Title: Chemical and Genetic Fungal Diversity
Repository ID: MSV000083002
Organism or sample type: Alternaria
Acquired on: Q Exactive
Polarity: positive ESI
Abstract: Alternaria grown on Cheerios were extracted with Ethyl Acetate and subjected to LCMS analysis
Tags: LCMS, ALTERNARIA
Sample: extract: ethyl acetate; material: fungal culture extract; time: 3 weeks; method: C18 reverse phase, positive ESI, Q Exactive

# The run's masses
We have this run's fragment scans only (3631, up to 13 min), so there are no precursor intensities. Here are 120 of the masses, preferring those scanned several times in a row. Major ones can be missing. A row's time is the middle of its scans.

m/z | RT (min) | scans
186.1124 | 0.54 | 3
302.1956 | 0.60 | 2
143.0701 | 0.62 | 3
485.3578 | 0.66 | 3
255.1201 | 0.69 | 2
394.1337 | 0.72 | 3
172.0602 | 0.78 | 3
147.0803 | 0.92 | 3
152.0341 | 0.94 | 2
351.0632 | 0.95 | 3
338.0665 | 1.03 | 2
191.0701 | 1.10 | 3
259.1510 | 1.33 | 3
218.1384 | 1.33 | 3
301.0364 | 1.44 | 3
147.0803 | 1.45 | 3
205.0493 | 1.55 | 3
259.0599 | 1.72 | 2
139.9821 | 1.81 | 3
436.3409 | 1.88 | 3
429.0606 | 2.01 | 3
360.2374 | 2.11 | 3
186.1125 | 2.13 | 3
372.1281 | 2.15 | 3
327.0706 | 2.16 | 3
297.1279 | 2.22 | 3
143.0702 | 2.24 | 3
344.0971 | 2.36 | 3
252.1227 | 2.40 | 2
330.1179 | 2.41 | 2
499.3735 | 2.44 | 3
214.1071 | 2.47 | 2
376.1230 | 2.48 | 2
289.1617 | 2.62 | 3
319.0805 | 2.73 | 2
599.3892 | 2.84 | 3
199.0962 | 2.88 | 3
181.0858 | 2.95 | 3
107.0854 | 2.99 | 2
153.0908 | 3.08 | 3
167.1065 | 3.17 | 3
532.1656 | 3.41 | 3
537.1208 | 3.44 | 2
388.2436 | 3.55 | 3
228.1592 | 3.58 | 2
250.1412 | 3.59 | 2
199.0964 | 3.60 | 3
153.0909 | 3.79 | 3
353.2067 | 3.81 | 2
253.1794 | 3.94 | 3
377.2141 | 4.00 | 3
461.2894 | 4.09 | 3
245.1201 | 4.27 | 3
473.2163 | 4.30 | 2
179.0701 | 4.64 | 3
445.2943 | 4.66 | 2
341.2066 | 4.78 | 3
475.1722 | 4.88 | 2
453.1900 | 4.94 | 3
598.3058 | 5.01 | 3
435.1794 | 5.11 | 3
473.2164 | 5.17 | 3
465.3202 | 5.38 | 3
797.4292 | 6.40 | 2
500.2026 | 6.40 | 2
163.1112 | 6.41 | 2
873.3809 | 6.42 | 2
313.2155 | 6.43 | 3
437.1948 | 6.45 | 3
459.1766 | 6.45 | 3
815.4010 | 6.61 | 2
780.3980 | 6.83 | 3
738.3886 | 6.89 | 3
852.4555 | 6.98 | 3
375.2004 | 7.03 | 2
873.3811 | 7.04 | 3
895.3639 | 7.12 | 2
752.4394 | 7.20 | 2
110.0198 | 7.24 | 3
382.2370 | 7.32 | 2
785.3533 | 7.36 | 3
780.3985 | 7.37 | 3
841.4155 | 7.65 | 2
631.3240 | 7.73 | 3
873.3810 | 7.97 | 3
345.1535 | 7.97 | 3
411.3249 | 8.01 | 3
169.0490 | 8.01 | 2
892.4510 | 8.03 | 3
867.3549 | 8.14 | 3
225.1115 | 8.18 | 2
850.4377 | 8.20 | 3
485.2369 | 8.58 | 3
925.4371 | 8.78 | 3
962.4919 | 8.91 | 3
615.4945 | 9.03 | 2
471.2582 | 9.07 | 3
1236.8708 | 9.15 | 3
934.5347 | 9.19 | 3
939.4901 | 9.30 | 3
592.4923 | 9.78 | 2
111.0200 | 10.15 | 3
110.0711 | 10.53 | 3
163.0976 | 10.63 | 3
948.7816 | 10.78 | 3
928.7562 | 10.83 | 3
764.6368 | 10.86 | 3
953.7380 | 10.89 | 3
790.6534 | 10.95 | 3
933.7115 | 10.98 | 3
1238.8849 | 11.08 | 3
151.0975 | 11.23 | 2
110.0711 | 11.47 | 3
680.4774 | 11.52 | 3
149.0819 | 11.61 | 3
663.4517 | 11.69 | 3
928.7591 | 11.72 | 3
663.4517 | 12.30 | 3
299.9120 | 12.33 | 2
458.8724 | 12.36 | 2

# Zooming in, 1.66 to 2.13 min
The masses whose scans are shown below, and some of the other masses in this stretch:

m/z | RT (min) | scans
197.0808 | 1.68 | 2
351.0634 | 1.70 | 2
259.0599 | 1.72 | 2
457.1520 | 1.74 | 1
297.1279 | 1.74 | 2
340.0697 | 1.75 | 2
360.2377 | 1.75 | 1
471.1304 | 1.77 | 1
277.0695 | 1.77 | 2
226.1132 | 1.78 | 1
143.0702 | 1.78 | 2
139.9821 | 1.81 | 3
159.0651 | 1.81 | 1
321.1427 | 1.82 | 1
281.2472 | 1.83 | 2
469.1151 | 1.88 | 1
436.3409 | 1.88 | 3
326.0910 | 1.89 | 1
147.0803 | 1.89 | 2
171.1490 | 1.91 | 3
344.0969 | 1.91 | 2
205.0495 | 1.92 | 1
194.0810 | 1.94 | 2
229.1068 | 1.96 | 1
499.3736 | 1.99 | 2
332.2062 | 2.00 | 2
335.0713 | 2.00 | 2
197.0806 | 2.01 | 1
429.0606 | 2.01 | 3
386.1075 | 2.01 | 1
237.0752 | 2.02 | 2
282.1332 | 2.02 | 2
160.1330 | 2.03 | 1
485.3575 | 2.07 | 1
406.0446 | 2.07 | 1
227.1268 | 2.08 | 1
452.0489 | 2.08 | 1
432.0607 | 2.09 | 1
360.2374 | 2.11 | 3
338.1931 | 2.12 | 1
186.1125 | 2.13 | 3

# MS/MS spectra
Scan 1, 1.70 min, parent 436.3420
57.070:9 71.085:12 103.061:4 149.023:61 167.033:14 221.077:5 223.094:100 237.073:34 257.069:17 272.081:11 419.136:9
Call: The ion is C26H46NO4+. Much of the strong signal is not assigned to this ion.

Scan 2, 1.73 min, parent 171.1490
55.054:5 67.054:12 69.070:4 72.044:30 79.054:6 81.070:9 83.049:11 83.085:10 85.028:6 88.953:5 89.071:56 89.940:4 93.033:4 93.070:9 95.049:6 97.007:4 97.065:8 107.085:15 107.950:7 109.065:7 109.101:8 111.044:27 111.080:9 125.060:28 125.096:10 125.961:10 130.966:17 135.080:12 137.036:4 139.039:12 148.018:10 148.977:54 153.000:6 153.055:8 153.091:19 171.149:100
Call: Tentatively 3-Cyclohexyl-1,1-dimethylurea, CN(C)C(=O)NC1CCCCC1 or a related isomer (C9H18N2O, [M+H]+).

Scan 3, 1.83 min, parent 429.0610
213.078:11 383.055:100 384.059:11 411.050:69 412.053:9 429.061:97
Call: Precursor loses H2O to 411.050, CH2O2 to 383.055. Formula: undetermined. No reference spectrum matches.

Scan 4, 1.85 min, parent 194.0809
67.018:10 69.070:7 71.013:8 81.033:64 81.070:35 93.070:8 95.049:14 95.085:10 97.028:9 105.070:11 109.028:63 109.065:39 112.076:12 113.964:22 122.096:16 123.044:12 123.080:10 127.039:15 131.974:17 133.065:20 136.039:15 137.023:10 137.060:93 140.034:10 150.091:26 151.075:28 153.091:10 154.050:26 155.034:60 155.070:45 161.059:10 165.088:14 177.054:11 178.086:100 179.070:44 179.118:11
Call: The ion is C10H12NO3+. Estimated probability 0.96.
Peaks: 177.054 = C10H9O3+ (loss of NH3); 155.070 = C8H11O3+ (loss of C2HN); 154.050 = C7H8NO3+ (loss of C3H4); 151.075 = C9H11O2+ (loss of HNCO); 150.091 = C9H12NO+ (loss of CO2); 140.034 = C6H6NO3+ (loss of C4H6); 137.060 = C8H9O2+ (loss of C2H3NO); 137.023 = C7H5O3+ (loss of C3H7N); 136.039 = C7H6NO2+ (loss of C3H6O); 133.065 = C9H9O+ (loss of CH3NO2); 127.039 = C6H7O3+ (loss of C4H5N); 123.080 = C8H11O+ (loss of C2HNO2); 123.044 = C7H7O2+ (loss of C3H5NO); 122.096 = C8H12N+ (loss of C2O3); 112.076 = C6H10NO+ (loss of C4H2O2); 109.065 = C7H9O+ (loss of C3H3NO2); 109.028 = C6H5O2+ (loss of C4H7NO); 105.070 = C8H9+ (loss of C2H3NO3); 97.028 = C5H5O2+ (loss of C5H7NO); 95.085 = C7H11+ (loss of C3HNO3); 95.049 = C6H7O+ (loss of C4H5NO2); 93.070 = C7H9+ (loss of C3H3NO3); 81.070 = C6H9+ (loss of C4H3NO3); 81.033 = C5H5O+ (loss of C5H7NO2); 71.013 = C3H3O2+ (loss of C7H9NO); 69.070 = C5H9+ (loss of C5H3NO3); 67.018 = C4H3O+ (loss of C6H9NO2)

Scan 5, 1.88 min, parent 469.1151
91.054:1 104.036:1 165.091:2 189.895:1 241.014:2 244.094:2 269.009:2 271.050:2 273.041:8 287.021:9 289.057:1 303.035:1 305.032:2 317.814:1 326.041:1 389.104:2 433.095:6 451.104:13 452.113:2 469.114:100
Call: Precursor loses H2O to 451.104, 2 H2O to 433.095. Fragments with one fitting formula: 165.091 C10H13O2+, 91.054 C7H7+. Formula candidates: C24H22ClN2O6+ 0.22. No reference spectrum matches.

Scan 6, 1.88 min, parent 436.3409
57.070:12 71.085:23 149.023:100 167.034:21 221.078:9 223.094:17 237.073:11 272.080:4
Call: Likely formula C26H42O4 ([M+NH4]+, ion C26H46NO4+). Estimated probability 0.87. Likely class: Benzene and substituted derivatives. This scan alone may not settle the call.
Peaks: 167.034 = C8H7O4+; 149.023 = C8H5O3+; 71.085 = C5H11+; 57.070 = C4H9+
Chance of each structure for C26H42O4 [M+NH4]+: Diisononyl phthalate, CC(C)CCCCCCOC(=O)c1ccccc1C(=O)OCCCCCCC(C)C, p=42%; Bis(3,5,5-trimethylhexyl) phthalate, CC(CCOC(=O)c1ccccc1C(=O)OCCC(C)CC(C)(C)C)CC(C)(C)C, p=5%; bis(3,5,5-trimethylhexyl) benzene-1,4-dicarboxylate, CC(CCOC(=O)c1ccc(C(=O)OCCC(C)CC(C)(C)C)cc1)CC(C)(C)C, p=4%; bis(3,5,5-trimethylhexyl) benzene-1,3-dicarboxylate, CC(CCOC(=O)c1cccc(C(=O)OCCC(C)CC(C)(C)C)c1)CC(C)(C)C, p=3%; bis(7-methyloctyl) benzene-1,4-dicarboxylate, CC(C)CCCCCCOC(=O)c1ccc(C(=O)OCCCCCCC(C)C)cc1, p=3%; other, p=43%

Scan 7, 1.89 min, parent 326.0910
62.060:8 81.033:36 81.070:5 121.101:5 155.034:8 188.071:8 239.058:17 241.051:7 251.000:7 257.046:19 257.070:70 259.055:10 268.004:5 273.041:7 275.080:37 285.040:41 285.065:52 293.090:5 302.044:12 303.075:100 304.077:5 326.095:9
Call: Likely metal adduct ion. Estimated probability 0.55.

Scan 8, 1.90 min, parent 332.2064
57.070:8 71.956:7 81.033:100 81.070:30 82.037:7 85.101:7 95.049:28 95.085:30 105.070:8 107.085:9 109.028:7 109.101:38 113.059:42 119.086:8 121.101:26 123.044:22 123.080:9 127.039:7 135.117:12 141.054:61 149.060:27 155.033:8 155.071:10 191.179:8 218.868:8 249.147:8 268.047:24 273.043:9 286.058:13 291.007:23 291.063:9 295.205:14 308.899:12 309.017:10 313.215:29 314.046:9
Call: Ion formula probably C16H30NO6+. This scan alone may not settle the call. Estimated probability 0.80.
Peaks: 191.179 = C14H23+ (loss of C2H7NO6); 155.071 = C8H11O3+ (loss of C8H19NO3); 155.033 = C7H7O4+; 149.060 = C9H9O2+; 141.054 = C7H9O3+ (loss of C9H21NO3); 135.117 = C10H15+ (loss of C6H15NO6); 127.039 = C6H7O3+; 123.080 = C8H11O+; 123.044 = C7H7O2+; 121.101 = C9H13+; 119.086 = C9H11+; 113.059 = C6H9O2+; 109.101 = C8H13+; 109.028 = C6H5O2+; 107.085 = C8H11+; 105.070 = C8H9+; 95.085 = C7H11+; 95.049 = C6H7O+; 85.101 = C6H13+; 81.070 = C6H9+; 81.033 = C5H5O+; 57.070 = C4H9+

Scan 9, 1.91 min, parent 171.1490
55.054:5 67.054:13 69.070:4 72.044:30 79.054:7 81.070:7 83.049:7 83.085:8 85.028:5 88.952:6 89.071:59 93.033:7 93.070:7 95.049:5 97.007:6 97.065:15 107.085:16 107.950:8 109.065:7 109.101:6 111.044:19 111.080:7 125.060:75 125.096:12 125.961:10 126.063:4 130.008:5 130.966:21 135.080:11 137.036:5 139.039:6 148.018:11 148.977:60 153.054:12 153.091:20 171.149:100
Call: Ion formula probably C9H19N2O+.

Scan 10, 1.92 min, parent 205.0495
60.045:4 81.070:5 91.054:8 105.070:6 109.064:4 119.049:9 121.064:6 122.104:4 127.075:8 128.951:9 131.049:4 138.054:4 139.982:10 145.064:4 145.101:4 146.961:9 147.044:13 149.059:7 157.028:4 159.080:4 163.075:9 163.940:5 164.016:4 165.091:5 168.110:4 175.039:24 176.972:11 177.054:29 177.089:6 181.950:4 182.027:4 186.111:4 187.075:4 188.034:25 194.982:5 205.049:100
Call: Ion formula probably C11H9O4+.

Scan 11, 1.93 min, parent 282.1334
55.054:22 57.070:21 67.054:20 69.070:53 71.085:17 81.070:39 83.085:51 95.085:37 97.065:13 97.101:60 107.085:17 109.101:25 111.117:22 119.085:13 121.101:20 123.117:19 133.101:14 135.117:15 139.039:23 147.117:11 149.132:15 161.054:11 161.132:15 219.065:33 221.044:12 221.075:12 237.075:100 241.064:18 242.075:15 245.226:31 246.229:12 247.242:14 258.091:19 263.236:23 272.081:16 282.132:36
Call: Likely formula C14H16O5 ([M+NH4]+, ion C14H20NO5+). Estimated probability 0.80.
Peaks: 282.132 = C14H20NO5+ precursor; 237.075 = C12H13O5+ (loss of C2H7N); 219.065 = C12H11O4+; 161.132 = C12H17+ (loss of C2H3NO5); 149.132 = C11H17+ (loss of C3H3NO5); 147.117 = C11H15+ (loss of C3H5NO5); 139.039 = C7H7O3+ (loss of C7H13NO2); 135.117 = C10H15+ (loss of C4H5NO5); 133.101 = C10H13+ (loss of C4H7NO5); 123.117 = C9H15+ (loss of C5H5NO5); 121.101 = C9H13+ (loss of C5H7NO5); 119.085 = C9H11+ (loss of C5H9NO5); 111.117 = C8H15+ (loss of C6H5NO5); 109.101 = C8H13+ (loss of C6H7NO5); 107.085 = C8H11+ (loss of C6H9NO5); 97.101 = C7H13+ (loss of C7H7NO5); 97.065 = C6H9O+ (loss of C8H11NO4); 95.085 = C7H11+ (loss of C7H9NO5); 83.085 = C6H11+ (loss of C8H9NO5); 81.070 = C6H9+; 71.085 = C5H11+; 69.070 = C5H9+; 67.054 = C5H7+; 57.070 = C4H9+; 55.054 = C4H7+
Chance of each structure for C14H16O5 [M+NH4]+: ethyl 4,6-dimethoxy-3-methyl-1-benzofuran-2-carboxylate, CCOC(=O)c1oc2cc(OC)cc(OC)c2c1C, p=12%; CCOC(=O)c1c(C)oc2cc(OCC)c(O)cc12, p=8%; ethyl 5,6-dimethoxy-2-methyl-1-benzofuran-3-carboxylate, CCOC(=O)c1c(C)oc2cc(OC)c(OC)cc12, p=8%; other, p=72%

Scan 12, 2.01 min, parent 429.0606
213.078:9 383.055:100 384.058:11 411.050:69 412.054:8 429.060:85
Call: Precursor loses H2O to 411.050, CH2O2 to 383.055. Formula: undetermined. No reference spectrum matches.

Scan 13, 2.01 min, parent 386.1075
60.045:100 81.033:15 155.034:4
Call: The ion is best explained as C16H20NO10+.
Peaks: 155.034 = C7H7O4+; 81.033 = C5H5O+

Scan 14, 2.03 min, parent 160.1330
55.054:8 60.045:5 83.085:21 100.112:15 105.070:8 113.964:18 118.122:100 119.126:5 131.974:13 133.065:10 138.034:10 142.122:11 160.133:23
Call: The ion is C8H18NO2+. Estimated probability 1.00.
Peaks: 160.133 = C8H18NO2+ precursor; 142.122 = C8H16NO+ (loss of H2O); 118.122 = C6H16NO+ (loss of C2H2O); 100.112 = C6H14N+ (loss of C2H4O2); 83.085 = C6H11+ (loss of C2H7NO2); 60.045 = C2H6NO+ (loss of C6H12O); 55.054 = C4H7+ (loss of C4H11NO2)

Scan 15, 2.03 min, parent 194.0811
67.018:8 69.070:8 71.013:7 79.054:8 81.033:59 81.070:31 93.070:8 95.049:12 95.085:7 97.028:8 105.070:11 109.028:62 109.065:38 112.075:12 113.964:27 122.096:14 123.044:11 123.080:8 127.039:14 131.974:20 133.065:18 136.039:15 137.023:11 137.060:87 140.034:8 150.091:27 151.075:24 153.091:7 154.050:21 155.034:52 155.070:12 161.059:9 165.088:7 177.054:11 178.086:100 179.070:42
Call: The ion is C10H12NO3+. Estimated probability 0.96.
Peaks: 177.054 = C10H9O3+ (loss of NH3); 155.070 = C8H11O3+ (loss of C2HN); 154.050 = C7H8NO3+ (loss of C3H4); 151.075 = C9H11O2+ (loss of HNCO); 150.091 = C9H12NO+ (loss of CO2); 140.034 = C6H6NO3+ (loss of C4H6); 137.060 = C8H9O2+ (loss of C2H3NO); 137.023 = C7H5O3+ (loss of C3H7N); 136.039 = C7H6NO2+ (loss of C3H6O); 133.065 = C9H9O+ (loss of CH3NO2); 127.039 = C6H7O3+ (loss of C4H5N); 123.080 = C8H11O+ (loss of C2HNO2); 123.044 = C7H7O2+ (loss of C3H5NO); 122.096 = C8H12N+ (loss of C2O3); 112.075 = C6H10NO+ (loss of C4H2O2); 109.065 = C7H9O+ (loss of C3H3NO2); 109.028 = C6H5O2+ (loss of C4H7NO); 105.070 = C8H9+ (loss of C2H3NO3); 97.028 = C5H5O2+ (loss of C5H7NO); 95.085 = C7H11+ (loss of C3HNO3); 95.049 = C6H7O+ (loss of C4H5NO2); 93.070 = C7H9+ (loss of C3H3NO3); 81.070 = C6H9+ (loss of C4H3NO3); 81.033 = C5H5O+ (loss of C5H7NO2); 79.054 = C6H7+ (loss of C4H5NO3); 71.013 = C3H3O2+ (loss of C7H9NO); 69.070 = C5H9+ (loss of C5H3NO3); 67.018 = C4H3O+ (loss of C6H9NO2)

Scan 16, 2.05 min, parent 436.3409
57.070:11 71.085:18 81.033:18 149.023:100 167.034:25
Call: Likely formula C26H42O4 ([M+NH4]+, ion C26H46NO4+). Estimated probability 0.91.
Peaks: 167.034 = C8H7O4+; 149.023 = C8H5O3+; 81.033 = C5H5O+; 71.085 = C5H11+; 57.070 = C4H9+
Chance of each structure for C26H42O4 [M+NH4]+: Dinonyl phthalate, CCCCCCCCCOC(=O)c1ccccc1C(=O)OCCCCCCCCC, p=11%; Octyl decyl phthalate, CCCCCCCCCCOC(=O)c1ccccc1C(=O)OCCCCCCCC, p=5%; 1-O-heptyl 2-O-undecyl benzene-1,2-dicarboxylate, CCCCCCCCCCCOC(=O)c1ccccc1C(=O)OCCCCCCC, p=4%; bis(2-ethylheptyl) benzene-1,2-dicarboxylate, CCCCCC(CC)COC(=O)c1ccccc1C(=O)OCC(CC)CCCCC, p=3%; other, p=77%

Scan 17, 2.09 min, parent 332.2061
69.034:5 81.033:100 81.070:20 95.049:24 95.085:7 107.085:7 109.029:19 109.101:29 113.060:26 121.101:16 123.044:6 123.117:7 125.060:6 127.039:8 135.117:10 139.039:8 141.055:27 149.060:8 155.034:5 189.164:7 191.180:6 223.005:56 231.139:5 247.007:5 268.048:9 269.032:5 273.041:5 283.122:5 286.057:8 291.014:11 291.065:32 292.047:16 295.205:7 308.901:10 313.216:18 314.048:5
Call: Ion formula probably C16H30NO6+. This scan alone may not settle the call. Estimated probability 0.78.
Peaks: 191.180 = C14H23+ (loss of C2H7NO6); 189.164 = C14H21+; 155.034 = C7H7O4+; 149.060 = C9H9O2+; 141.055 = C7H9O3+ (loss of C9H21NO3); 139.039 = C7H7O3+; 135.117 = C10H15+ (loss of C6H15NO6); 127.039 = C6H7O3+; 125.060 = C7H9O2+; 123.117 = C9H15+; 123.044 = C7H7O2+; 121.101 = C9H13+; 113.060 = C6H9O2+; 109.101 = C8H13+; 109.029 = C6H5O2+; 107.085 = C8H11+; 95.085 = C7H11+; 95.049 = C6H7O+; 81.070 = C6H9+; 81.033 = C5H5O+; 69.034 = C4H5O+

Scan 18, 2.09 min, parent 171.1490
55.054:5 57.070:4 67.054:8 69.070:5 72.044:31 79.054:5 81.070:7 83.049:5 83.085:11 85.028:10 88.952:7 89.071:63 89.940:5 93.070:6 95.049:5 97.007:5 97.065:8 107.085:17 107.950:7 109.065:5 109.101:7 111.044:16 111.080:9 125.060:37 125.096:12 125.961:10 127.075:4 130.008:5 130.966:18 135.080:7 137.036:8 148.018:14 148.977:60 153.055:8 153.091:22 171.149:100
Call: Tentatively 3-Cyclohexyl-1,1-dimethylurea, CN(C)C(=O)NC1CCCCC1 or a related isomer (C9H18N2O, [M+H]+).

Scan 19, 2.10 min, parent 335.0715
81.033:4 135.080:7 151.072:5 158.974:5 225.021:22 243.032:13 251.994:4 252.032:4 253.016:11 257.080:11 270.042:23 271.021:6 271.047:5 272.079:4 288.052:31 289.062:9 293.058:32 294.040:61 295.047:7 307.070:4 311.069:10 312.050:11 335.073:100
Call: Fragments with one fitting formula: 81.033 C5H5O+. Formula: undetermined. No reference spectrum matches.

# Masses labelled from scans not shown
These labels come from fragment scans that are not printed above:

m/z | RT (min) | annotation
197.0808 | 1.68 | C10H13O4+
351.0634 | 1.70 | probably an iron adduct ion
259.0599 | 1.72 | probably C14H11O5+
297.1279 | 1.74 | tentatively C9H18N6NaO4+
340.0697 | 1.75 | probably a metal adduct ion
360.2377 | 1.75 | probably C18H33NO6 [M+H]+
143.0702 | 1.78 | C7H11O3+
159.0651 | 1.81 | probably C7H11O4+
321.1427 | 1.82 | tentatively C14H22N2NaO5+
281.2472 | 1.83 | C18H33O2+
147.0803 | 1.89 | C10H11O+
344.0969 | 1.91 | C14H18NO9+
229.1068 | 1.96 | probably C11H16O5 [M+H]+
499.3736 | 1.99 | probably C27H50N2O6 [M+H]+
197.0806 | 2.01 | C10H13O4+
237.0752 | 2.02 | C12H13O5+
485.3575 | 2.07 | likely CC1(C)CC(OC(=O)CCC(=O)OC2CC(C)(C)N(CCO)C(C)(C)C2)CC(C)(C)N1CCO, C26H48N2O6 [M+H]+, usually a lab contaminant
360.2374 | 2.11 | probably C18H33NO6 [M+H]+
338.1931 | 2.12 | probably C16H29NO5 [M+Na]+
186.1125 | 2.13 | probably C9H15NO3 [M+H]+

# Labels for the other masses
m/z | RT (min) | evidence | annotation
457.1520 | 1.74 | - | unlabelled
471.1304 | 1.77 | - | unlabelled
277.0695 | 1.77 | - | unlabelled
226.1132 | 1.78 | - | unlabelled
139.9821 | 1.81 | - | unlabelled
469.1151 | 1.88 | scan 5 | unlabelled
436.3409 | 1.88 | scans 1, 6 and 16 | probably C26H42O4 [M+NH4]+
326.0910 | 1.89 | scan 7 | probably a metal adduct ion
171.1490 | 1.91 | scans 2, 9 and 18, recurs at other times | tentatively 3-Cyclohexyl-1,1-dimethylurea or an isomer, C9H18N2O [M+H]+ (perhaps background, or a peak's tail)
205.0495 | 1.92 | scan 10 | tentatively C11H9O4+
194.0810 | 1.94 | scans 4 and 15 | C10H12NO3+
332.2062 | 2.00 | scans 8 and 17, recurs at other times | tentatively C16H30NO6+ (perhaps background, or a peak's tail)
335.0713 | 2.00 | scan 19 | unlabelled
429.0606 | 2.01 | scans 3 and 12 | unlabelled
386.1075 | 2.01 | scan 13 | C16H20NO10+
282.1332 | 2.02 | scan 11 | probably C14H16O5 [M+NH4]+
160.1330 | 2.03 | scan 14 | C8H18NO2+
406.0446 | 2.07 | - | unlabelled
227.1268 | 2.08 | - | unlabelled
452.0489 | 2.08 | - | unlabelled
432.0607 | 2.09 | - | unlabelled